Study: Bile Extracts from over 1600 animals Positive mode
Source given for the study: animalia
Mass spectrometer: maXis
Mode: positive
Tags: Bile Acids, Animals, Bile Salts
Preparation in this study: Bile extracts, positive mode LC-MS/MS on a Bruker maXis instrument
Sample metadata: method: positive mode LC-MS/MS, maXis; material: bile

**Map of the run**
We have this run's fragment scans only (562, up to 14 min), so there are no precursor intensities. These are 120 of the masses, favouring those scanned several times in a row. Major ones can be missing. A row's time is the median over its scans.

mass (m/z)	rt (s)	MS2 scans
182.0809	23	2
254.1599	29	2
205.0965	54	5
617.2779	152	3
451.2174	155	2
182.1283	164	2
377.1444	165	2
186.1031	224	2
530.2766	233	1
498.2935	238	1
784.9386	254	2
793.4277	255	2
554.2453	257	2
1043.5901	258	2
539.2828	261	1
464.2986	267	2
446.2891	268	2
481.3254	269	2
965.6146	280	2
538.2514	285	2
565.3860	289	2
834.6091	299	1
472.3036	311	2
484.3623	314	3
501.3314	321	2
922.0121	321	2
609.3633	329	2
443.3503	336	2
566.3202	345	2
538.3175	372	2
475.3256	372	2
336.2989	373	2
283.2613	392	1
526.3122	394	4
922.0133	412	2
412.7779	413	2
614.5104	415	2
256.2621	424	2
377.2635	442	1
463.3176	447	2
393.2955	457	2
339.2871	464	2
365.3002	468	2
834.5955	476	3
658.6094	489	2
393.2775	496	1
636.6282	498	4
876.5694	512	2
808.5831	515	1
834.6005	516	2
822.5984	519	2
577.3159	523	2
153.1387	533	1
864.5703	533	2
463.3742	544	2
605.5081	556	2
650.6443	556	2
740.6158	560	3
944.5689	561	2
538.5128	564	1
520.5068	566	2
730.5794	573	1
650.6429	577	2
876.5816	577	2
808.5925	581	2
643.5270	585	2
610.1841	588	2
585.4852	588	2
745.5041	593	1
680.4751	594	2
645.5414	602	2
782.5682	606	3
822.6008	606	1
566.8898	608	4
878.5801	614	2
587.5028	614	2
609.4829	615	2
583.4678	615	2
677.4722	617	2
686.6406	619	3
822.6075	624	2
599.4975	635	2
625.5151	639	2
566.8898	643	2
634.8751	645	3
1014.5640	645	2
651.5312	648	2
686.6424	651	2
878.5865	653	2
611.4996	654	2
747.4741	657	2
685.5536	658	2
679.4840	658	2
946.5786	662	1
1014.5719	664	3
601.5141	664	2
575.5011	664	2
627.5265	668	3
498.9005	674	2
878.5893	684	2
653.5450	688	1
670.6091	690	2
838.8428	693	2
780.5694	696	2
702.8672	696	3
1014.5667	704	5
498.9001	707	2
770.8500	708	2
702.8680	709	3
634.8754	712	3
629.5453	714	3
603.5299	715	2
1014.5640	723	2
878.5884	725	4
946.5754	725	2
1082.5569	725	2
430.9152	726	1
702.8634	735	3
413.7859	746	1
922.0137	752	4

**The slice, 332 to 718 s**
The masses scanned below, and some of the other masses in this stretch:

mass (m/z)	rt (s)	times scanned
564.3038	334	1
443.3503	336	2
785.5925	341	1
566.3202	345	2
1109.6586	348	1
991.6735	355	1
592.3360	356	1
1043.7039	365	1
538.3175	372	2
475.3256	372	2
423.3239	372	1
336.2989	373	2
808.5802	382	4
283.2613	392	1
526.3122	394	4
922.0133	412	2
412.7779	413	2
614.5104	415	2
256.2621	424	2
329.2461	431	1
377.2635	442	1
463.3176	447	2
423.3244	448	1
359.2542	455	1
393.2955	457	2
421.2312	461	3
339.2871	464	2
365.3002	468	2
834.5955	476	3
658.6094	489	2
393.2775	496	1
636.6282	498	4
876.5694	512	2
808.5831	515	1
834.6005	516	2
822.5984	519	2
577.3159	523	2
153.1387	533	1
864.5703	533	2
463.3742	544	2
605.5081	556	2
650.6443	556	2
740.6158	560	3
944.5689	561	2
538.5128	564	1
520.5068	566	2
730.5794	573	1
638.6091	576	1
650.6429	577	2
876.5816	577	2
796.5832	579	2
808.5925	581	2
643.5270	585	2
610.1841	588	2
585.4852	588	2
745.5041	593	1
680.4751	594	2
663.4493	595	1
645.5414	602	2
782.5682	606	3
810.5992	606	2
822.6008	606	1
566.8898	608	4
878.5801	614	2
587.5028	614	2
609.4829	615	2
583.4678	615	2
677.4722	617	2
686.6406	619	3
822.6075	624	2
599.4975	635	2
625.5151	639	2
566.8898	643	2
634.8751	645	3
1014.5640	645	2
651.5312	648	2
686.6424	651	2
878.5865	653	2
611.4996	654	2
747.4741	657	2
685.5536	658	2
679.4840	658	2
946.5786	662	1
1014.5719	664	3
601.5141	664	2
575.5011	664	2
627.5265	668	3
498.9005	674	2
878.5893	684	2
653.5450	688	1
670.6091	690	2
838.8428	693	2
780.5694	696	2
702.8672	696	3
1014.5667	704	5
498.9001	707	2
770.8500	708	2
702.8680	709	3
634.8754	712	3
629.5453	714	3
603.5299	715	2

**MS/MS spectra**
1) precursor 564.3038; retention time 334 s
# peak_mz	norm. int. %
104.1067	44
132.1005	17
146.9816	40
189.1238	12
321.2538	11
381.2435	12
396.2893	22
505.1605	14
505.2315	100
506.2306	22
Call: Probably LPC 20:5, C28H48NO7P, as [M+Na]+. (p = 0.76).
Peak formulas, by exact mass:
- 104.1067 C5H14NO+
- 132.1005 C6H14NO2+
- 146.9816 C2H5NaO4P+
- 189.1238 C11H18NaO+
- 381.2435 C25H33O3+
- 396.2893 C26H38NO2+
- 505.2315 C25H39NaO7P+ (loss of C3H9N)

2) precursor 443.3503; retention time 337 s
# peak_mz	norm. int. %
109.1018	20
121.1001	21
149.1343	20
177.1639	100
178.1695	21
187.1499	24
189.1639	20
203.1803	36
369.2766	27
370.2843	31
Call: Likely formula C29H46O3 ([M+H]+, ion C29H47O3+). (p = 0.80). Likely class: Prenol lipids. A better scan would help confirm this.
Peak formulas, by exact mass:
- 109.1018 C8H13+
- 121.1001 C9H13+
- 177.1639 C13H21+
- 189.1639 C14H21+
- 203.1803 C15H23+
- 369.2766 C25H37O2+ (loss of C4H10O)
- 370.2843 C25H38O2+•

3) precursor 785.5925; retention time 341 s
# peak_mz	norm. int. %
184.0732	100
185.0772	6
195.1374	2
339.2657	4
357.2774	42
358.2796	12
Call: No confident formula. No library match.

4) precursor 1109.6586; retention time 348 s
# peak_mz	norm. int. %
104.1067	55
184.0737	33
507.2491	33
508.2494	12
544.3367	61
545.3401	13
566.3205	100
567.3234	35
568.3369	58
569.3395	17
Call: Ion formula probably C56H100N2NaO14P2+. Some main peaks are unassigned, so the spectrum may be mixed.

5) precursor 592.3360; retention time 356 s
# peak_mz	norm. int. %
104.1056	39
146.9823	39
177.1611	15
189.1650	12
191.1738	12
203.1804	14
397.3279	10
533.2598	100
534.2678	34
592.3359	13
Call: Probably LPC 22:5, C30H52NO7P, as [M+Na]+. (p = 0.76).
Peak formulas, by exact mass:
- 146.9823 C2H5NaO4P+
- 533.2598 C27H43NaO7P+ (loss of C3H9N)
- 534.2678 C27H44NaO7P+•
- 592.3359 precursor

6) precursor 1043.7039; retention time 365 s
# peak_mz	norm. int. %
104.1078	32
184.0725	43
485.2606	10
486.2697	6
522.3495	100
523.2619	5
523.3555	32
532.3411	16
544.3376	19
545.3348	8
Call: Composition C52H105N2O14P2+; not identified further. Some main peaks are unassigned, so the spectrum may be mixed.

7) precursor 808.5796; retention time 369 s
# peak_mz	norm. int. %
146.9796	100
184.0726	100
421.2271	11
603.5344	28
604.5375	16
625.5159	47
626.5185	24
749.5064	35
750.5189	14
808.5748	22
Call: Ion formula probably C46H83NO8P+. A better scan would help confirm this. (p = 0.88).
Peak formulas, by exact mass:
- 184.0726 C5H15NO4P+
- 603.5344 C39H71O4+
- 604.5375 C35H75NO4P+
- 749.5064 C43H74O8P+ (loss of C3H9N)
- 750.5189 C43H75O8P+•
- 808.5748 precursor

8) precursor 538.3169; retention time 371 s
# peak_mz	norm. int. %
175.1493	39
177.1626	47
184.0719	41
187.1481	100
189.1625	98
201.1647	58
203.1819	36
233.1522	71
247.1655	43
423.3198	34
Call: No confident formula. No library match.

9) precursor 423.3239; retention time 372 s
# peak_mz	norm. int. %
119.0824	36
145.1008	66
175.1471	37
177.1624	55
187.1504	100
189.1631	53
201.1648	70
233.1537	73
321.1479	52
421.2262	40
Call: Ion formula probably C27H44NaO2+. Another ion of the same compound would help confirm this. (p = 0.71).
Peak formulas, by exact mass:
- 145.1008 C11H13+
- 175.1471 C13H19+
- 177.1624 C13H21+
- 189.1631 C14H21+
- 233.1537 C15H21O2+

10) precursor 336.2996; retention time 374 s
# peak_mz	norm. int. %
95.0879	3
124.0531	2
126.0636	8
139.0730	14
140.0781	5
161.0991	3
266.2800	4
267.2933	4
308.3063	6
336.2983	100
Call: Ion formula probably C20H38N3O+.

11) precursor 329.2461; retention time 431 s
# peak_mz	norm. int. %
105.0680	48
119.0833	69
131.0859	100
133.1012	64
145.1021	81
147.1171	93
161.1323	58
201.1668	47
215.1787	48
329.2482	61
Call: Composition C22H33O2+; not identified further.

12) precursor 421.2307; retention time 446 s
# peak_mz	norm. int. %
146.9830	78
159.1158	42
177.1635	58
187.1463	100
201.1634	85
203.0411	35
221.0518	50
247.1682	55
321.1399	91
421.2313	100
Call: Tentatively Tri(butoxyethyl)phosphate, CCCCOCCOP(=O)(OCCOCCCC)OCCOCCCC (C18H39O7P, [M+Na]+). (p = 0.58).
Peak formulas, by exact mass:
- 146.9830 C4H4O4P+
- 159.1158 C12H15+
- 177.1635 C13H21+
- 201.1634 C15H21+
- 247.1682 C16H23O2+
- 421.2313 precursor
Ranked candidates for C18H39O7P [M+Na]+:
- Tri(butoxyethyl)phosphate, CCCCOCCOP(=O)(OCCOCCCC)OCCOCCCC 58%
- not listed 42%

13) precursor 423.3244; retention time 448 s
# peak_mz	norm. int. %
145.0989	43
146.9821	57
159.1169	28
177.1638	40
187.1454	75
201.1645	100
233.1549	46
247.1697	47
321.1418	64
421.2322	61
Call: Composition C29H43O2+; not identified further.

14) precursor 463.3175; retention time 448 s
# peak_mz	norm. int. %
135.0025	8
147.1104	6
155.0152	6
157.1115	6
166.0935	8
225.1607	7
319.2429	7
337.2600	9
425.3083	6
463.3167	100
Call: Composition C29H44NaO3+; not identified further. Another ion of the same compound would help confirm this.

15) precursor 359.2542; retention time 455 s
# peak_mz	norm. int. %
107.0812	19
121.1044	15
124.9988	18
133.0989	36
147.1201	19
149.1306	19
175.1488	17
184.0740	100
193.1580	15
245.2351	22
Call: No confident formula. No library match.

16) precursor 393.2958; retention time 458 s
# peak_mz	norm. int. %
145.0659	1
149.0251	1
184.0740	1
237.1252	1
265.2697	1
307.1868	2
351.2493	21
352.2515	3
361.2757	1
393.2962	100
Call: Ion formula probably C24H41O4+. A better scan would help confirm this.

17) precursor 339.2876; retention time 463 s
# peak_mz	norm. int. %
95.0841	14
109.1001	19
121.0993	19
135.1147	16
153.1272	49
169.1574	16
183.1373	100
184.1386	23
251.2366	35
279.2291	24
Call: Ion formula probably C21H39O3+. A better scan would help confirm this. (p = 0.82).
Peak formulas, by exact mass:
- 109.1001 C8H13+
- 153.1272 C10H17O+
- 169.1574 C11H21O+
- 183.1373 C11H19O2+
- 251.2366 C17H31O+ (loss of C4H8O2)

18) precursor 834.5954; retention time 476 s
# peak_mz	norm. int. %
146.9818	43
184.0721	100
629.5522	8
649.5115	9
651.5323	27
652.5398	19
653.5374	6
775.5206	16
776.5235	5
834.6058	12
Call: Likely formula C48H84NO8P ([M+H]+, ion C48H85NO8P+). (p = 0.85). Likely class: Glycerophospholipids. A better scan would help confirm this.
Peak formulas, by exact mass:
- 184.0721 C5H15NO4P+
- 649.5115 C36H74O7P+
- 775.5206 C45H76O8P+ (loss of C3H9N)
- 834.6058 precursor

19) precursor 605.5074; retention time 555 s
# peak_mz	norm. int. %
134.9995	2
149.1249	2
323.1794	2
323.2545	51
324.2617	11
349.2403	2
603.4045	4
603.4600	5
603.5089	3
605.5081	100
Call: Ion formula probably C36H70NaO5+. (p = 0.60).
Peak formulas, by exact mass:
- 323.2545 C18H36NaO3+
- 605.5081 precursor

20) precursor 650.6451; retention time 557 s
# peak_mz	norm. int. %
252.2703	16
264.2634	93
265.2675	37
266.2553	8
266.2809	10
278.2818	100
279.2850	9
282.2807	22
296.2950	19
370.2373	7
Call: Ion formula probably C42H84NO3+. A better scan would help confirm this.

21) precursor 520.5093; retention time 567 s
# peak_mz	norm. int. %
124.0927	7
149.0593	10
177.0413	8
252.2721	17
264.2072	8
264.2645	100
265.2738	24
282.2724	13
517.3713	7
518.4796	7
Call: Ion formula probably C34H66NO2+. A better scan would help confirm this. Some main peaks are unassigned, so the spectrum may be mixed.

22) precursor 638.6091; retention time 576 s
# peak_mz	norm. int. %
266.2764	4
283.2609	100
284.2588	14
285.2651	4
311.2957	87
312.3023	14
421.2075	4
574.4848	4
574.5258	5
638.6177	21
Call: Ion formula probably C40H80NO4+. A better scan would help confirm this. (p = 0.75).
Peak formulas, by exact mass:
- 283.2609 C18H35O2+
- 284.2588 C17H34NO2+
- 311.2957 C20H39O2+

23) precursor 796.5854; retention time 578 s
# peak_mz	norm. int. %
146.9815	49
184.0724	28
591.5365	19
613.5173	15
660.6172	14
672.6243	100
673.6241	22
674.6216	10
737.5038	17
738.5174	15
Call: Ion formula probably C45H83NO8P+.
Peak formulas, by exact mass:
- 184.0724 C5H15NO4P+
- 613.5173 C40H69O4+
- 672.6243 C44H82NO3+
- 738.5174 C42H75O8P+•

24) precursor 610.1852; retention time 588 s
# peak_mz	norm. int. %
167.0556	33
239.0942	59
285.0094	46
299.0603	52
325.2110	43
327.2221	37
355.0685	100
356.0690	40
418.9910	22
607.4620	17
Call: Likely siloxane background ion. (p = 0.95)

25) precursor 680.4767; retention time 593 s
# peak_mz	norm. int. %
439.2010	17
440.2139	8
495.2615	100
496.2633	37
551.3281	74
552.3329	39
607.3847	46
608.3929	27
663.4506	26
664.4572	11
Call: Ion formula probably C42H67NO4P+. (p = 0.86).
Peak formulas, by exact mass:
- 439.2010 C26H32O4P+
- 495.2615 C30H40O4P+
- 551.3281 C34H48O4P+
- 552.3329 C34H49O4P+•
- 663.4506 C42H64O4P+ (loss of NH3)
- 664.4572 C42H65O4P+•

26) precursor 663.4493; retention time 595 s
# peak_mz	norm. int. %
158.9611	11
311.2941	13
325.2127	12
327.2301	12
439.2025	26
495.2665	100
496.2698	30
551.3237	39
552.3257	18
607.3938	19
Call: Likely Tris(2,4-di-tert-butylphenyl)phosphate, CC(C)(C)c1ccc(OP(=O)(Oc2ccc(C(C)(C)C)cc2C(C)(C)C)Oc2ccc(C(C)(C)C)cc2C(C)(C)C)c(C(C)(C)C)c1 (C42H63O4P, [M+H]+). (p = 0.79). Likely class: Organic phosphoric acids and derivatives.
Peak formulas, by exact mass:
- 439.2025 C26H32O4P+
- 495.2665 C30H40O4P+
- 551.3237 C34H48O4P+
- 607.3938 C38H56O4P+ (loss of C4H8)
Ranked candidates for C42H63O4P [M+H]+:
- Tris(2,4-di-tert-butylphenyl)phosphate, CC(C)(C)c1ccc(OP(=O)(Oc2ccc(C(C)(C)C)cc2C(C)(C)C)Oc2ccc(C(C)(C)C)cc2C(C)(C)C)c(C(C)(C)C)c1 79%
- not listed 21%

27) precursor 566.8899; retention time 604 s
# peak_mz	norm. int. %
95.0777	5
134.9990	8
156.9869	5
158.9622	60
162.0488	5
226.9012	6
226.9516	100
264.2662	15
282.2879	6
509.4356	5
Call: Likely salt cluster ion. (p = 0.86)

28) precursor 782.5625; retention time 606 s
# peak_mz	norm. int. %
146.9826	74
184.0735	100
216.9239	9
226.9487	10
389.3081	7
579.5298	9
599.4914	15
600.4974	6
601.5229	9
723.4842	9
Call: Probably PC 36:4, C44H80NO8P, as [M+H]+. (p = 0.77).
Peak formulas, by exact mass:
- 184.0735 C5H15NO4P+
- 579.5298 C37H71O4+

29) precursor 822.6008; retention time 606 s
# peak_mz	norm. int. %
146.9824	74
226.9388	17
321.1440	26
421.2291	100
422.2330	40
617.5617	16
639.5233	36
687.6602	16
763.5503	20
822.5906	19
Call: Ion formula probably C47H85NO8P+.
Peak formulas, by exact mass:
- 321.1440 C14H26O6P+
- 763.5503 C44H78NO7P+•
- 822.5906 precursor

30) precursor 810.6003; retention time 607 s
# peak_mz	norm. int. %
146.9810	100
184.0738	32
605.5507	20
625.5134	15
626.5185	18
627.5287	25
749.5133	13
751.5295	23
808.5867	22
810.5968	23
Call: Ion formula probably C46H85NO8P+. A better scan would help confirm this.

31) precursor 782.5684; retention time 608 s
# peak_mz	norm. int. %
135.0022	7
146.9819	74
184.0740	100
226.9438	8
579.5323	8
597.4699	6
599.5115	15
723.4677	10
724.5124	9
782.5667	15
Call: Likely formula C44H80NO8P ([M+H]+, ion C44H81NO8P+). (p = 0.76). Likely class: Glycerophospholipids.
Peak formulas, by exact mass:
- 184.0740 C5H15NO4P+
- 579.5323 C37H71O4+
- 782.5667 precursor

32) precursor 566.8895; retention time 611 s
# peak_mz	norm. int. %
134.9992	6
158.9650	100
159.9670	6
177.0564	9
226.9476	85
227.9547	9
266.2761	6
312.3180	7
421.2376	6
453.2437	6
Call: Likely salt cluster ion. (p = 0.86)

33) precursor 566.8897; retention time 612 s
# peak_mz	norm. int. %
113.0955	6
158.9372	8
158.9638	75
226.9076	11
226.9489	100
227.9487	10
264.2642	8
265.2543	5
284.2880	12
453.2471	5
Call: Likely salt cluster ion. (p = 0.57)

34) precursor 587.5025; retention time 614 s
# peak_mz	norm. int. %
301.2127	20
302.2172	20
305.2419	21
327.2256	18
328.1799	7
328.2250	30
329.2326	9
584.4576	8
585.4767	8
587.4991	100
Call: Ion formula probably C36H68NaO4+.

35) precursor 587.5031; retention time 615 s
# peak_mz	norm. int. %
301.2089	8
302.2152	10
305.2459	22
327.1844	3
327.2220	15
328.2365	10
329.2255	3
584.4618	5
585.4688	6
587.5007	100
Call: Ion formula probably C36H68NaO4+.

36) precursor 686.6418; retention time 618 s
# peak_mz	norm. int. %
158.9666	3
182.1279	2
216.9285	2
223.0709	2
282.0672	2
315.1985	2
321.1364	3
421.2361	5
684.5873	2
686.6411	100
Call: Ion formula probably C43H85NNaO3+. Another ion of the same compound would help confirm this.

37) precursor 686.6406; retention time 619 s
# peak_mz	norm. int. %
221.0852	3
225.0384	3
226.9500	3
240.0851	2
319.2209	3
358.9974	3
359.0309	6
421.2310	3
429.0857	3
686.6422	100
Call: Ion formula probably C43H85NNaO3+. Another ion of the same compound would help confirm this.

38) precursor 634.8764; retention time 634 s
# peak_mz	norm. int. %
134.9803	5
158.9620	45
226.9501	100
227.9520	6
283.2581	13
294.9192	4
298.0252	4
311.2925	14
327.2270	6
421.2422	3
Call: Likely salt cluster ion. (p = 0.80)

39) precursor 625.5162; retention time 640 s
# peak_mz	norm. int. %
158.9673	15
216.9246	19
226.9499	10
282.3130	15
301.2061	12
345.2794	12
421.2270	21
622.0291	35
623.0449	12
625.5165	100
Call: Ion formula probably C41H69O4+. Some main peaks are unassigned, so the spectrum may be mixed.

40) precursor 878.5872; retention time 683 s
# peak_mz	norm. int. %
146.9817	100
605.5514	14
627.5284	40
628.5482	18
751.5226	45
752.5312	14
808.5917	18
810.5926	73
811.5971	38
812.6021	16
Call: Ion formula probably C47H86NNaO10P+. Another ion of the same compound would help confirm this. (p = 0.61).
Peak formulas, by exact mass:
- 146.9817 C2H5NaO4P+
- 628.5482 C37H74NO6+

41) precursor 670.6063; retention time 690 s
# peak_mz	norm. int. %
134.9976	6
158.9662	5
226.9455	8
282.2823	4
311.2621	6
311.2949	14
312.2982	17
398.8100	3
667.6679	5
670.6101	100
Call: Ion formula probably C44H80NO3+. A better scan would help confirm this.

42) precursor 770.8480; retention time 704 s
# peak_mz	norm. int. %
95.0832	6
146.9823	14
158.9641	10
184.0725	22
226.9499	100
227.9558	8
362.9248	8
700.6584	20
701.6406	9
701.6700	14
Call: Likely salt cluster ion. A better scan would help confirm this. (p = 0.88)

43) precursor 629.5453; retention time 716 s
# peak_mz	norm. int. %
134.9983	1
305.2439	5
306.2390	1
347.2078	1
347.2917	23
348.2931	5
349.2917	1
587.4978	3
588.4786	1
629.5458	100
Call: Mass differences fit C3H6 to 587.4978. Formula candidates: C36H73N2O6+, score 0.13. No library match.

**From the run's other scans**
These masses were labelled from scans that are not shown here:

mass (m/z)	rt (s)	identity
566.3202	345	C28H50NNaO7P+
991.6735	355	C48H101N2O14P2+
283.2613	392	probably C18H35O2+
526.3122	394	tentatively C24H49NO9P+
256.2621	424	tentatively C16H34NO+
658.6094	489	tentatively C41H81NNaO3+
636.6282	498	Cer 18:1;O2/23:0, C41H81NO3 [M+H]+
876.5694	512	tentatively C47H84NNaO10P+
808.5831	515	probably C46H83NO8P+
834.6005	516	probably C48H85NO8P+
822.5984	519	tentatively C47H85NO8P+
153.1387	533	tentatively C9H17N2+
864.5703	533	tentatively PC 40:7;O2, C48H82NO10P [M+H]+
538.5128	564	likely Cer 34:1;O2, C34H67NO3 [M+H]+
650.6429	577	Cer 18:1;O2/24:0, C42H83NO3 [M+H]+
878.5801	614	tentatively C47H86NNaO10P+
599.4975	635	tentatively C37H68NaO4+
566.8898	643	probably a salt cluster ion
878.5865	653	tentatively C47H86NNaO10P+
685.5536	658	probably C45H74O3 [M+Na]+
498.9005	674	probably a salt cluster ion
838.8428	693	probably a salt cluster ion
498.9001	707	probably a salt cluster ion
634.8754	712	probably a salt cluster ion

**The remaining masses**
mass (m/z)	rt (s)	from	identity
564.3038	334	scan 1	likely LPC 20:5, C28H48NO7P [M+Na]+
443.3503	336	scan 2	probably C29H46O3 [M+H]+
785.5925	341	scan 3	unlabelled
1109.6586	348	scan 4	tentatively C56H100N2NaO14P2+ (the spectrum may be mixed)
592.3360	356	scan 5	likely LPC 22:5, C30H52NO7P [M+Na]+
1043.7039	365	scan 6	probably C52H105N2O14P2+ (the spectrum may be mixed)
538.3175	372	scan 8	unlabelled
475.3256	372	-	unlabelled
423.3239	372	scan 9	tentatively C27H44NaO2+
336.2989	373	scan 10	tentatively C20H38N3O+
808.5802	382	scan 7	tentatively C46H83NO8P+
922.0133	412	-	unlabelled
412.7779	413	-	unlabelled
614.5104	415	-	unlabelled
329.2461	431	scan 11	probably C22H33O2+
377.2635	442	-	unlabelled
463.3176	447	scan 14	probably C29H44NaO3+
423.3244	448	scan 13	probably C29H43O2+
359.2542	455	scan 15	unlabelled
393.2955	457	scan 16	tentatively C24H41O4+
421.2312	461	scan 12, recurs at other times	tentatively Tri(butoxyethyl)phosphate, C18H39O7P [M+Na]+, usually a lab contaminant (perhaps background, or a peak's tail)
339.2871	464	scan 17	tentatively C21H39O3+
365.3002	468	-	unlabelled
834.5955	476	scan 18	probably C48H84NO8P [M+H]+
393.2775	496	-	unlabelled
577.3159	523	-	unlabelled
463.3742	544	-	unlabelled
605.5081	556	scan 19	tentatively C36H70NaO5+
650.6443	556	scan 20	tentatively C42H84NO3+
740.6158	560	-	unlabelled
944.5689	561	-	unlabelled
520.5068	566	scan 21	tentatively C34H66NO2+ (the spectrum may be mixed)
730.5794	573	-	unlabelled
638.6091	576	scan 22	tentatively C40H80NO4+
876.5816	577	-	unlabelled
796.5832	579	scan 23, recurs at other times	tentatively C45H83NO8P+ (perhaps background, or a peak's tail)
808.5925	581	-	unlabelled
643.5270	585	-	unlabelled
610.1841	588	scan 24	probably a siloxane background ion
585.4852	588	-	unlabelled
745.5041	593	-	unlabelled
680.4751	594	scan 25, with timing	probably [M+NH4]+ of the molecule that gives 663.4493 (likely Tris(2,4-di-tert-butylphenyl)phosphate), usually a lab contaminant
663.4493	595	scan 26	likely Tris(2,4-di-tert-butylphenyl)phosphate, C42H63O4P [M+H]+, usually a lab contaminant
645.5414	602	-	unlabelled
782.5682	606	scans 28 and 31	likely PC 36:4, C44H80NO8P [M+H]+
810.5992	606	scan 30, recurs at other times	tentatively C46H85NO8P+ (perhaps background, or a peak's tail)
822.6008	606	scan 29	tentatively C47H85NO8P+
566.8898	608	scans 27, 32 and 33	probably a salt cluster ion
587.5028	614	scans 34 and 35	tentatively C36H68NaO4+
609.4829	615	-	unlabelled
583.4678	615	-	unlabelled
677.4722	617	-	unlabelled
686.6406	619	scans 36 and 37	tentatively C43H85NNaO3+
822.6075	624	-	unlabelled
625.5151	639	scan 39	tentatively C41H69O4+ (the spectrum may be mixed)
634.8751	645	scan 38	probably a salt cluster ion
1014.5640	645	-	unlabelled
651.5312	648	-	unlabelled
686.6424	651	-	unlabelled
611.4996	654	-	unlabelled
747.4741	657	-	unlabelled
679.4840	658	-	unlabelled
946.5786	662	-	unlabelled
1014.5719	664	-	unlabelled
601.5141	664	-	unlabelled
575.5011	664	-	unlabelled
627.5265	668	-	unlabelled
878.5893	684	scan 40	tentatively C47H86NNaO10P+
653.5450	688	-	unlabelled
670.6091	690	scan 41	tentatively C44H80NO3+
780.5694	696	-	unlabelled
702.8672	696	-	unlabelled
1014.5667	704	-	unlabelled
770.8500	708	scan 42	probably a salt cluster ion
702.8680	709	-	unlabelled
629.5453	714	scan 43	unlabelled
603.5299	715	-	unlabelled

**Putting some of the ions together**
- At 595 s, 2 masses probably come from one molecule, likely Tris(2,4-di-tert-butylphenyl)phosphate (C42H63O4P), usually a lab contaminant: 663.4493 [M+H]+ and 680.4751 [M+NH4]+.